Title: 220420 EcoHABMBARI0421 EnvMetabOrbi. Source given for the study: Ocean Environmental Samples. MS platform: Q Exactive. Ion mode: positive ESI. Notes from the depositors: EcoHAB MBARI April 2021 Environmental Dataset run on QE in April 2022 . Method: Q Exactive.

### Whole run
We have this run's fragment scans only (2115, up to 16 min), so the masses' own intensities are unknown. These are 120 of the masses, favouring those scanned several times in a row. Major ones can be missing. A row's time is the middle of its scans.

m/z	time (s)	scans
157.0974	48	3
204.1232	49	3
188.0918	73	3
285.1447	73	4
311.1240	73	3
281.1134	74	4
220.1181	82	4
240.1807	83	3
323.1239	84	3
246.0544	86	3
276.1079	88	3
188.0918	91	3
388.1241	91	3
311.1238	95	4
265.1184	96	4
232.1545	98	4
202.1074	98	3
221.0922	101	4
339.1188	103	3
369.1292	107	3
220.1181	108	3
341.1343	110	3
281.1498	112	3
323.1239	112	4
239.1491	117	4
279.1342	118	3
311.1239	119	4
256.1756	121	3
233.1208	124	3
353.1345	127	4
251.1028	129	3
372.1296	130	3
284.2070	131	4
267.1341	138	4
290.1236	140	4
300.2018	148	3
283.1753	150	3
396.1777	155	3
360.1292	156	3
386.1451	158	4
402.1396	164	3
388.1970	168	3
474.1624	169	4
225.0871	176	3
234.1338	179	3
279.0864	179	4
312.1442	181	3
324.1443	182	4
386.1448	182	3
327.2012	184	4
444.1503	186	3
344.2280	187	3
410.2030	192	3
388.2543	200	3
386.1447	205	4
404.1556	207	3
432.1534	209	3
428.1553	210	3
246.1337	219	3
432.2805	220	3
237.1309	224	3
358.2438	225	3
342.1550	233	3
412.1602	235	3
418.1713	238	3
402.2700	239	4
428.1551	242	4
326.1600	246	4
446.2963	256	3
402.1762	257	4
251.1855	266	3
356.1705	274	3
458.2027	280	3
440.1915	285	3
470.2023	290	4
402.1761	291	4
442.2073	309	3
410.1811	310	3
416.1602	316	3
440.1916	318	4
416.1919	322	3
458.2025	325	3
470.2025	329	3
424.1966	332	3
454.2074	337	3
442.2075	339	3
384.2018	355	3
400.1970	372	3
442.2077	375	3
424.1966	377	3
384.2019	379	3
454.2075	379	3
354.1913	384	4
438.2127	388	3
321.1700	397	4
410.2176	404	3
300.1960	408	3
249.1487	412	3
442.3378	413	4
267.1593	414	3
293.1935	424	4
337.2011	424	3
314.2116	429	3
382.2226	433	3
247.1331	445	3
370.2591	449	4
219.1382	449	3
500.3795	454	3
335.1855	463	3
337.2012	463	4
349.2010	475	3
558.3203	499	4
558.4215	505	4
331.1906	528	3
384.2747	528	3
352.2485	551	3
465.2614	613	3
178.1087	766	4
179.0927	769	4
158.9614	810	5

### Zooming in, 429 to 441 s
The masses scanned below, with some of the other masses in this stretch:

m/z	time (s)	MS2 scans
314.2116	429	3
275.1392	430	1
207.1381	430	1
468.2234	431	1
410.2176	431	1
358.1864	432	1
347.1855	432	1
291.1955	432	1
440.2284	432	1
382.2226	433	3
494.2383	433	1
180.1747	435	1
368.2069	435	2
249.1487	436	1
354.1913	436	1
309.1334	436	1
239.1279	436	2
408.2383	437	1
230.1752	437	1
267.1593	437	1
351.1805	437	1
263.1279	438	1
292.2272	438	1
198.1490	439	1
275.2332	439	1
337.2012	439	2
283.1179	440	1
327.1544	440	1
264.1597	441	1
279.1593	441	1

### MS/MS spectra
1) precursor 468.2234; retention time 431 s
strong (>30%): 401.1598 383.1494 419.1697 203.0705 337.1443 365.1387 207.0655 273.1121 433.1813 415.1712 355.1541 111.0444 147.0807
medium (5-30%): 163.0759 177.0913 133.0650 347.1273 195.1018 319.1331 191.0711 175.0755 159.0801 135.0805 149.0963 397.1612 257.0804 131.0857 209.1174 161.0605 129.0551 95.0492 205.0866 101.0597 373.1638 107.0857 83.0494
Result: Likely formula C23H30O9 ([M+NH4]+, ion C23H34NO9+). (p = 0.99).
Fragment ions:
  419.1697 C22H27O8+
  401.1598 C22H25O7+
  383.1494 C22H23O6+
  365.1387 C22H21O5+
  355.1541 C21H23O5+
  337.1443 C21H21O4+
  319.1331 C21H19O3+
  273.1121 C16H17O4+
  257.0804 C15H13O4+
  209.1174 C12H17O3+
  207.0655 C11H11O4+
  205.0866 C12H13O3+
  203.0705 C12H11O3+
  195.1018 C11H15O3+
  191.0711 C11H11O3+
  177.0913 C11H13O2+
  175.0755 C11H11O2+
  163.0759 C10H11O2+
  161.0605 C10H9O2+
  159.0801 C11H11O+
  149.0963 C10H13O+
  147.0807 C10H11O+
  135.0805 C9H11O+
  133.0650 C9H9O+
  131.0857 C10H11+
  129.0551 C6H9O3+
  111.0444 C6H7O2+
  107.0857 C8H11+
  101.0597 C5H9O2+
  95.0492 C6H7O+
  83.0494 C5H7O+

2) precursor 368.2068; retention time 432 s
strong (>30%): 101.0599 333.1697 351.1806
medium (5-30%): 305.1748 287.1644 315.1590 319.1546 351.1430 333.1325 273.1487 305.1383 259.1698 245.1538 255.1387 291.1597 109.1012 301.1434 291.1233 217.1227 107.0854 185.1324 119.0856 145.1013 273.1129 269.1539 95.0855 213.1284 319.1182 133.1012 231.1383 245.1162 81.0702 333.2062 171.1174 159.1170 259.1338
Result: Likely formula C19H26O6 ([M+NH4]+, ion C19H30NO6+). (p = 0.97).
Fragment ions:
  351.1806 C19H27O6+ loss of NH3
  333.1697 C19H25O5+ loss of H2O + NH3
  319.1546 C18H23O5+
  315.1590 C19H23O4+ loss of 2 H2O + NH3
  305.1748 C18H25O4+ loss of CH5NO2
  305.1383 C17H21O5+
  301.1434 C18H21O4+
  291.1597 C17H23O4+ loss of C2H7NO2
  291.1233 C16H19O5+
  287.1644 C18H23O3+
  273.1487 C17H21O3+
  273.1129 C16H17O4+
  269.1539 C18H21O2+
  259.1698 C17H23O2+
  259.1338 C16H19O3+
  255.1387 C17H19O2+
  245.1538 C16H21O2+
  231.1383 C15H19O2+
  217.1227 C14H17O2+
  185.1324 C14H17+
  171.1174 C13H15+
  159.1170 C12H15+
  145.1013 C11H13+
  133.1012 C10H13+
  119.0856 C9H11+
  109.1012 C8H13+
  107.0854 C8H11+
  101.0599 C5H9O2+
  95.0855 C7H11+
  81.0702 C6H9+

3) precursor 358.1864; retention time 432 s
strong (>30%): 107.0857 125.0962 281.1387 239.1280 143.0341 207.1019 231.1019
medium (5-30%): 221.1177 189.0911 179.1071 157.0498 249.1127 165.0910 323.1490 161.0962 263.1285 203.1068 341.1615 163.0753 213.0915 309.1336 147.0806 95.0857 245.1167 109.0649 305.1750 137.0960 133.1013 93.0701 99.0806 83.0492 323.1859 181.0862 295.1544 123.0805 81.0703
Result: Likely formula C17H24O7 ([M+NH4]+, ion C17H28NO7+). (p = 0.99).
Fragment ions:
  323.1490 C17H23O6+ loss of H2O + NH3
  309.1336 C16H21O6+
  295.1544 C16H23O5+ loss of CH5NO2
  281.1387 C15H21O5+ loss of C2H7NO2
  263.1285 C15H19O4+
  249.1127 C14H17O4+
  245.1167 C15H17O3+
  239.1280 C13H19O4+
  231.1019 C14H15O3+
  221.1177 C13H17O3+
  213.0915 C14H13O2+
  207.1019 C12H15O3+
  189.0911 C12H13O2+
  181.0862 C10H13O3+
  179.1071 C11H15O2+
  165.0910 C10H13O2+
  163.0753 C10H11O2+
  161.0962 C11H13O+
  157.0498 C7H9O4+
  147.0806 C10H11O+
  143.0341 C6H7O4+
  137.0960 C9H13O+
  133.1013 C10H13+
  125.0962 C8H13O+
  123.0805 C8H11O+
  109.0649 C7H9O+
  107.0857 C8H11+
  99.0806 C6H11O+
  95.0857 C7H11+
  93.0701 C7H9+
  83.0492 C5H7O+
  81.0703 C6H9+

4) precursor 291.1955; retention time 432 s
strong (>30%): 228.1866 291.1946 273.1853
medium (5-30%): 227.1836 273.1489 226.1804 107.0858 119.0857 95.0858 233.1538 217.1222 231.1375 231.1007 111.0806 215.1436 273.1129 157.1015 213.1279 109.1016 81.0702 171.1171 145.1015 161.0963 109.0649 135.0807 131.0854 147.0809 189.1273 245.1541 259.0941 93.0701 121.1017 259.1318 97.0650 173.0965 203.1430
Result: Composition C18H27O3+; not identified further. (p = 1.00).
Fragment ions:
  291.1946 C18H27O3+ (precursor)
  273.1853 C18H25O2+ loss of H2O
  245.1541 C16H21O2+ loss of C2H6O
  233.1538 C15H21O2+ loss of C3H6O
  231.1375 C15H19O2+ loss of C3H8O
  228.1866 C17H24+•
  217.1222 C14H17O2+ loss of C4H10O
  215.1436 C15H19O+ loss of C3H8O2
  213.1279 C15H17O+
  203.1430 C14H19O+ loss of C4H8O2
  189.1273 C13H17O+
  173.0965 C12H13O+
  171.1171 C13H15+
  161.0963 C11H13O+
  157.1015 C12H13+
  147.0809 C10H11O+
  145.1015 C11H13+
  135.0807 C9H11O+
  131.0854 C10H11+
  121.1017 C9H13+
  119.0857 C9H11+
  111.0806 C7H11O+
  109.1016 C8H13+
  109.0649 C7H9O+
  107.0858 C8H11+
  97.0650 C6H9O+
  95.0858 C7H11+
  93.0701 C7H9+
  81.0702 C6H9+

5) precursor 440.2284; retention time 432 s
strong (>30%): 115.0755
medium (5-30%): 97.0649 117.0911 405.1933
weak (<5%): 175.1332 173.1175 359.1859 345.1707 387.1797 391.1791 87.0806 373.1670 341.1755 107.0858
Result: Likely formula C22H30O8 ([M+NH4]+, ion C22H34NO8+). (p = 0.93).
Fragment ions:
  175.1332 C9H19O3+
  173.1175 C9H17O3+
  117.0911 C6H13O2+
  115.0755 C6H11O2+
  97.0649 C6H9O+

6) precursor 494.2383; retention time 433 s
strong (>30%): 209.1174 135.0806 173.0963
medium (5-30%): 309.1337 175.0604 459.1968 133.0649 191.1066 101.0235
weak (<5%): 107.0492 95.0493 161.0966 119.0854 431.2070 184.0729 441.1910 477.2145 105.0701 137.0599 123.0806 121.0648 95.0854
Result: Likely formula C25H32O9 ([M+NH4]+, ion C25H36NO9+). (p = 1.00). Class: Benzene and substituted derivatives.
Fragment ions:
  309.1337 C16H21O6+
  209.1174 C12H17O3+
  191.1066 C12H15O2+
  175.0604 C7H11O5+
  173.0963 C12H13O+
  135.0806 C9H11O+
  133.0649 C9H9O+
  107.0492 C7H7O+
  101.0235 C4H5O3+

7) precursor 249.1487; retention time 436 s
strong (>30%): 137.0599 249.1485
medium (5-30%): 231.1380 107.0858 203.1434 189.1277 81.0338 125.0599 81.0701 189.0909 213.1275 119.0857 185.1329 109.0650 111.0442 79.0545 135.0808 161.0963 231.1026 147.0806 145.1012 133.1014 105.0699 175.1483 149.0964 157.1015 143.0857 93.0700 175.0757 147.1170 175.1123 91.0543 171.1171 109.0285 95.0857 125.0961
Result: Composition C15H21O3+; not identified further. (p = 1.00).
Fragment ions:
  249.1485 C15H21O3+ (precursor)
  231.1380 C15H19O2+ loss of H2O
  213.1275 C15H17O+ loss of 2 H2O
  203.1434 C14H19O+ loss of CH2O2
  189.1277 C13H17O+ loss of C2H4O2
  189.0909 C12H13O2+ loss of C3H8O
  185.1329 C14H17+ loss of CH2O2 + H2O
  175.1483 C13H19+ loss of C2H2O3
  175.1123 C12H15O+ loss of C3H6O2
  175.0757 C11H11O2+ loss of C4H10O
  171.1171 C13H15+ loss of C2H6O3
  161.0963 C11H13O+ loss of C4H8O2
  157.1015 C12H13+ loss of C3H8O3
  149.0964 C10H13O+
  147.1170 C11H15+
  147.0806 C10H11O+
  145.1012 C11H13+
  143.0857 C11H11+
  137.0599 C8H9O2+
  135.0808 C9H11O+
  133.1014 C10H13+
  125.0961 C8H13O+
  125.0599 C7H9O2+
  119.0857 C9H11+
  111.0442 C6H7O2+
  109.0650 C7H9O+
  109.0285 C6H5O2+
  107.0858 C8H11+
  105.0699 C8H9+
  95.0857 C7H11+
  93.0700 C7H9+
  91.0543 C7H7+
  81.0701 C6H9+
  81.0338 C5H5O+
  79.0545 C6H7+

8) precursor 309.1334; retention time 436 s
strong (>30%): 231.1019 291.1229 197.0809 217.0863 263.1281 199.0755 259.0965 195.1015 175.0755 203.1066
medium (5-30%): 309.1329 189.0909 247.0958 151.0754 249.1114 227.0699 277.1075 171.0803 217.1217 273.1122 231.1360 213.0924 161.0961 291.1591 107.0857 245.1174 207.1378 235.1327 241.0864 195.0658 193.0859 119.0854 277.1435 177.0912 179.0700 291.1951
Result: Composition C16H21O6+; not identified further. (p = 1.00). Class: Prenol lipids.
Fragment ions:
  309.1329 C16H21O6+ (precursor)
  291.1229 C16H19O5+ loss of H2O
  277.1075 C15H17O5+ loss of CH4O
  273.1122 C16H17O4+ loss of 2 H2O
  263.1281 C15H19O4+ loss of CH2O2
  259.0965 C15H15O4+
  247.0958 C14H15O4+ loss of C2H6O2
  245.1174 C15H17O3+ loss of CH2O2 + H2O
  241.0864 C15H13O3+
  235.1327 C14H19O3+ loss of C2H2O3
  231.1019 C14H15O3+ loss of C2H6O3
  227.0699 C14H11O3+
  217.1217 C14H17O2+ loss of C2H4O4
  217.0863 C13H13O3+ loss of C3H8O3
  207.1378 C13H19O2+
  203.1066 C13H15O2+
  199.0755 C13H11O2+
  197.0809 C10H13O4+
  195.1015 C11H15O3+
  195.0658 C10H11O4+
  193.0859 C11H13O3+
  189.0909 C12H13O2+
  179.0700 C10H11O3+
  177.0912 C11H13O2+
  175.0755 C11H11O2+
  171.0803 C12H11O+
  161.0961 C11H13O+
  151.0754 C9H11O2+
  119.0854 C9H11+
  107.0857 C8H11+

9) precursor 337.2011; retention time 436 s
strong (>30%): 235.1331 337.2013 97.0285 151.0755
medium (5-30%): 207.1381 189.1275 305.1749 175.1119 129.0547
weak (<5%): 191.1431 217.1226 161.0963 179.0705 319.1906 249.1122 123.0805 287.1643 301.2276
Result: Composition C19H29O5+; not identified further. (p = 1.00).
Fragment ions:
  337.2013 C19H29O5+ (precursor)
  305.1749 C18H25O4+ loss of CH4O
  235.1331 C14H19O3+
  207.1381 C13H19O2+
  191.1431 C13H19O+
  189.1275 C13H17O+
  175.1119 C12H15O+
  151.0755 C9H11O2+
  129.0547 C6H9O3+
  97.0285 C5H5O2+

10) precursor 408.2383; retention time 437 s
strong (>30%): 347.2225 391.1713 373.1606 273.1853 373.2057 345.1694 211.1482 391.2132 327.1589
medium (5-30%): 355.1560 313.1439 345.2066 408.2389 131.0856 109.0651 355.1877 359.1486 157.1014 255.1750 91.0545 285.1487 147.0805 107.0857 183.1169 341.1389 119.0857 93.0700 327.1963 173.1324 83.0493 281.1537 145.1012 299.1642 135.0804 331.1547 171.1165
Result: Likely formula C22H30O6 ([M+NH4]+, ion C22H34NO6+). (p = 0.93).
Fragment ions:
  408.2389 C22H34NO6+ (precursor)
  347.2225 C21H31O4+ loss of CH3NO2
  345.2066 C21H29O4+ loss of CH5NO2
  345.1694 C20H25O5+
  331.1547 C19H23O5+
  327.1963 C21H27O3+
  327.1589 C20H23O4+
  313.1439 C19H21O4+
  299.1642 C19H23O3+
  281.1537 C19H21O2+
  273.1853 C18H25O2+
  255.1750 C18H23O+
  211.1482 C16H19+
  183.1169 C14H15+
  173.1324 C13H17+
  171.1165 C13H15+
  157.1014 C12H13+
  147.0805 C10H11O+
  145.1012 C11H13+
  135.0804 C9H11O+
  131.0856 C10H11+
  119.0857 C9H11+
  109.0651 C7H9O+
  107.0857 C8H11+
  93.0700 C7H9+
  91.0545 C7H7+
  83.0493 C5H7O+

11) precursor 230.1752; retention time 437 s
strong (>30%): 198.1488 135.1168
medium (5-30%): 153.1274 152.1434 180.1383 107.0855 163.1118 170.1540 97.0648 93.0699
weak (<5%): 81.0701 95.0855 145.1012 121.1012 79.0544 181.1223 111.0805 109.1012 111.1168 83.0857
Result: Composition C12H24NO3+; not identified further. (p = 1.00). Class: Fatty Acyls.
Fragment ions:
  198.1488 C11H20NO2+ loss of CH4O
  180.1383 C11H18NO+
  170.1540 C10H20NO+ loss of C2H4O2
  163.1118 C11H15O+
  153.1274 C10H17O+ loss of C2H7NO2
  152.1434 C10H18N+ loss of C2H6O3
  135.1168 C10H15+
  107.0855 C8H11+
  97.0648 C6H9O+
  95.0855 C7H11+
  93.0699 C7H9+
  81.0701 C6H9+

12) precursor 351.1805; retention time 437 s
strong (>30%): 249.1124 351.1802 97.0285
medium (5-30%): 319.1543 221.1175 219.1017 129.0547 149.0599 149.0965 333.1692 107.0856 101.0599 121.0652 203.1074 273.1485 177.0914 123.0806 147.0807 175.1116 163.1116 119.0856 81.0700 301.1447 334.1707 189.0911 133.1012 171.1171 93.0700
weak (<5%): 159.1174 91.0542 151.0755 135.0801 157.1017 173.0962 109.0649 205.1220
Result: Comes out with scan 2, and the two masses fit one molecule, C19H26O6, as [M+NH4]+ there and [M+H]+ here. That would make the ion C19H27O6+.
Fragment ions:
  351.1802 C19H27O6+ (precursor)
  333.1692 C19H25O5+ loss of H2O
  319.1543 C18H23O5+ loss of CH4O
  301.1447 C18H21O4+
  273.1485 C17H21O3+ loss of C2H6O3
  249.1124 C14H17O4+
  221.1175 C13H17O3+
  219.1017 C13H15O3+
  205.1220 C13H17O2+
  203.1074 C13H15O2+
  189.0911 C12H13O2+
  177.0914 C11H13O2+
  175.1116 C12H15O+
  173.0962 C12H13O+
  171.1171 C13H15+
  163.1116 C11H15O+
  159.1174 C12H15+
  157.1017 C12H13+
  151.0755 C9H11O2+
  149.0965 C10H13O+
  149.0599 C9H9O2+
  147.0807 C10H11O+
  135.0801 C9H11O+
  133.1012 C10H13+
  129.0547 C6H9O3+
  123.0806 C8H11O+
  121.0652 C8H9O+
  119.0856 C9H11+
  109.0649 C7H9O+
  107.0856 C8H11+
  101.0599 C5H9O2+
  97.0285 C5H5O2+
  93.0700 C7H9+
  91.0542 C7H7+
  81.0700 C6H9+

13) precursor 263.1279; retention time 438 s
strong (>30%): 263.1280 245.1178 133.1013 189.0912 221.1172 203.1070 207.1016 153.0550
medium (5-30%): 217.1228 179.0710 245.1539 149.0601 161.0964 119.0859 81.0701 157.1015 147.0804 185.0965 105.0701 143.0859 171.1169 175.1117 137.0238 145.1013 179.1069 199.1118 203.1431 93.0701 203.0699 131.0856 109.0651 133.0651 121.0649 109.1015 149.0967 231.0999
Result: Composition C15H19O4+; not identified further. (p = 1.00).
Fragment ions:
  263.1280 C15H19O4+ (precursor)
  245.1178 C15H17O3+ loss of H2O
  221.1172 C13H17O3+ loss of C2H2O
  217.1228 C14H17O2+ loss of CH2O2
  207.1016 C12H15O3+ loss of C3H4O
  203.1070 C13H15O2+ loss of C2H4O2
  203.0699 C12H11O3+ loss of C3H8O
  199.1118 C14H15O+ loss of CH2O2 + H2O
  189.0912 C12H13O2+ loss of C3H6O2
  185.0965 C13H13O+ loss of C2H6O3
  179.1069 C11H15O2+ loss of C4H4O2
  179.0710 C10H11O3+ loss of C5H8O
  175.1117 C12H15O+ loss of C3H4O3
  171.1169 C13H15+ loss of C2H4O4
  161.0964 C11H13O+
  157.1015 C12H13+
  153.0550 C8H9O3+
  149.0967 C10H13O+
  149.0601 C9H9O2+
  147.0804 C10H11O+
  145.1013 C11H13+
  143.0859 C11H11+
  137.0238 C7H5O3+
  133.1013 C10H13+
  133.0651 C9H9O+
  131.0856 C10H11+
  121.0649 C8H9O+
  119.0859 C9H11+
  109.1015 C8H13+
  109.0651 C7H9O+
  105.0701 C8H9+
  93.0701 C7H9+
  81.0701 C6H9+

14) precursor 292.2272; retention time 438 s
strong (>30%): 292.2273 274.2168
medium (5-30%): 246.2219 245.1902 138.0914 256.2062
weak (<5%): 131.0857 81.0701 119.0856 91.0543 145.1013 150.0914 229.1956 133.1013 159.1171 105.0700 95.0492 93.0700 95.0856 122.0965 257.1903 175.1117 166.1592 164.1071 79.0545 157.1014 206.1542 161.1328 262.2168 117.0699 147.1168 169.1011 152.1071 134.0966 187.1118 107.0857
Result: Composition C18H30NO2+; not identified further. (p = 1.00).
Fragment ions:
  292.2273 C18H30NO2+ (precursor)
  274.2168 C18H28NO+ loss of H2O
  262.2168 C17H28NO+ loss of CH2O
  257.1903 C18H25O+ loss of H2O + NH3
  256.2062 C18H26N+ loss of 2 H2O
  246.2219 C17H28N+ loss of CH2O2
  245.1902 C17H25O+ loss of CH5NO
  229.1956 C17H25+ loss of CH5NO2
  206.1542 C13H20NO+ loss of C5H10O
  175.1117 C12H15O+
  166.1592 C11H20N+
  164.1071 C10H14NO+
  161.1328 C12H17+
  159.1171 C12H15+
  157.1014 C12H13+
  152.1071 C9H14NO+
  150.0914 C9H12NO+
  147.1168 C11H15+
  145.1013 C11H13+
  138.0914 C8H12NO+
  134.0966 C9H12N+
  133.1013 C10H13+
  131.0857 C10H11+
  122.0965 C8H12N+
  119.0856 C9H11+
  117.0699 C9H9+
  107.0857 C8H11+
  105.0700 C8H9+
  95.0856 C7H11+
  95.0492 C6H7O+
  93.0700 C7H9+
  91.0543 C7H7+
  81.0701 C6H9+
  79.0545 C6H7+

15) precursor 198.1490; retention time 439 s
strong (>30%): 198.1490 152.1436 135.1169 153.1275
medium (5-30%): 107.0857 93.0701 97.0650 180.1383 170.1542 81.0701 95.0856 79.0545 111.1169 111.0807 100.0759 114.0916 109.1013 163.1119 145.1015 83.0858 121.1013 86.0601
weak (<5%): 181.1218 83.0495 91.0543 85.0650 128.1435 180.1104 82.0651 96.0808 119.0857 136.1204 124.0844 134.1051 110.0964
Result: Composition C11H20NO2+; not identified further. (p = 1.00).
Fragment ions:
  198.1490 C11H20NO2+ (precursor)
  181.1218 C11H17O2+ loss of NH3
  180.1383 C11H18NO+ loss of H2O
  170.1542 C10H20NO+ loss of CO
  163.1119 C11H15O+ loss of H2O + NH3
  153.1275 C10H17O+ loss of CH3NO
  152.1436 C10H18N+ loss of CH2O2
  145.1015 C11H13+ loss of 2 H2O + NH3
  135.1169 C10H15+ loss of CH5NO2
  121.1013 C9H13+ loss of C2H7NO2
  114.0916 C6H12NO+ loss of C5H8O
  111.1169 C8H15+ loss of C3H5NO2
  111.0807 C7H11O+ loss of C4H9NO
  109.1013 C8H13+ loss of C3H7NO2
  107.0857 C8H11+ loss of C3H9NO2
  100.0759 C5H10NO+ loss of C6H10O
  97.0650 C6H9O+
  95.0856 C7H11+
  93.0701 C7H9+
  91.0543 C7H7+
  86.0601 C4H8NO+
  85.0650 C5H9O+
  83.0858 C6H11+
  83.0495 C5H7O+
  81.0701 C6H9+
  79.0545 C6H7+

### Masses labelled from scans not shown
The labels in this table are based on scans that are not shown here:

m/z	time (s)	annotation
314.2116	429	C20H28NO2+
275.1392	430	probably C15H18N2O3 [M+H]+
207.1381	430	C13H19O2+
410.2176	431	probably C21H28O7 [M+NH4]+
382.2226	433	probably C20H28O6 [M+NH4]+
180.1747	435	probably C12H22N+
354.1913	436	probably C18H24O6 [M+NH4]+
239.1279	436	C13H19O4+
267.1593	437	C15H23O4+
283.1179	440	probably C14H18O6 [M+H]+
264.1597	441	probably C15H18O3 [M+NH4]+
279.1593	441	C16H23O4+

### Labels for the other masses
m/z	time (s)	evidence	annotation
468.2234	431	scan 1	probably C23H30O9 [M+NH4]+
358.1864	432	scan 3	probably C17H24O7 [M+NH4]+
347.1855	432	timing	probably [M+H-H2O]+ of the molecule that gives 382.2226 (C20H28O6)
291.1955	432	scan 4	C18H27O3+
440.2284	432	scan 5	probably C22H30O8 [M+NH4]+
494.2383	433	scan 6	probably C25H32O9 [M+NH4]+
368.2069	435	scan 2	probably C19H26O6 [M+NH4]+
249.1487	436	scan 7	C15H21O3+
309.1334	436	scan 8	C16H21O6+
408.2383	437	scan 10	probably C22H30O6 [M+NH4]+
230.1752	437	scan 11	C12H24NO3+
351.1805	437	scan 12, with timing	probably [M+H]+ of the molecule that gives 368.2069 (C19H26O6)
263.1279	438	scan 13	C15H19O4+
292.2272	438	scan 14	C18H30NO2+
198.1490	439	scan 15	C11H20NO2+
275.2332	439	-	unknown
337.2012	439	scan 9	C19H29O5+
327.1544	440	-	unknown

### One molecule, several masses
- At 433 s, 2 masses probably come from one molecule, C20H28O6: 382.2226 [M+NH4]+ and 347.1855 [M+H-H2O]+.
- At 435 s, 2 masses probably come from one molecule, C19H26O6: 368.2069 [M+NH4]+ and 351.1805 [M+H]+.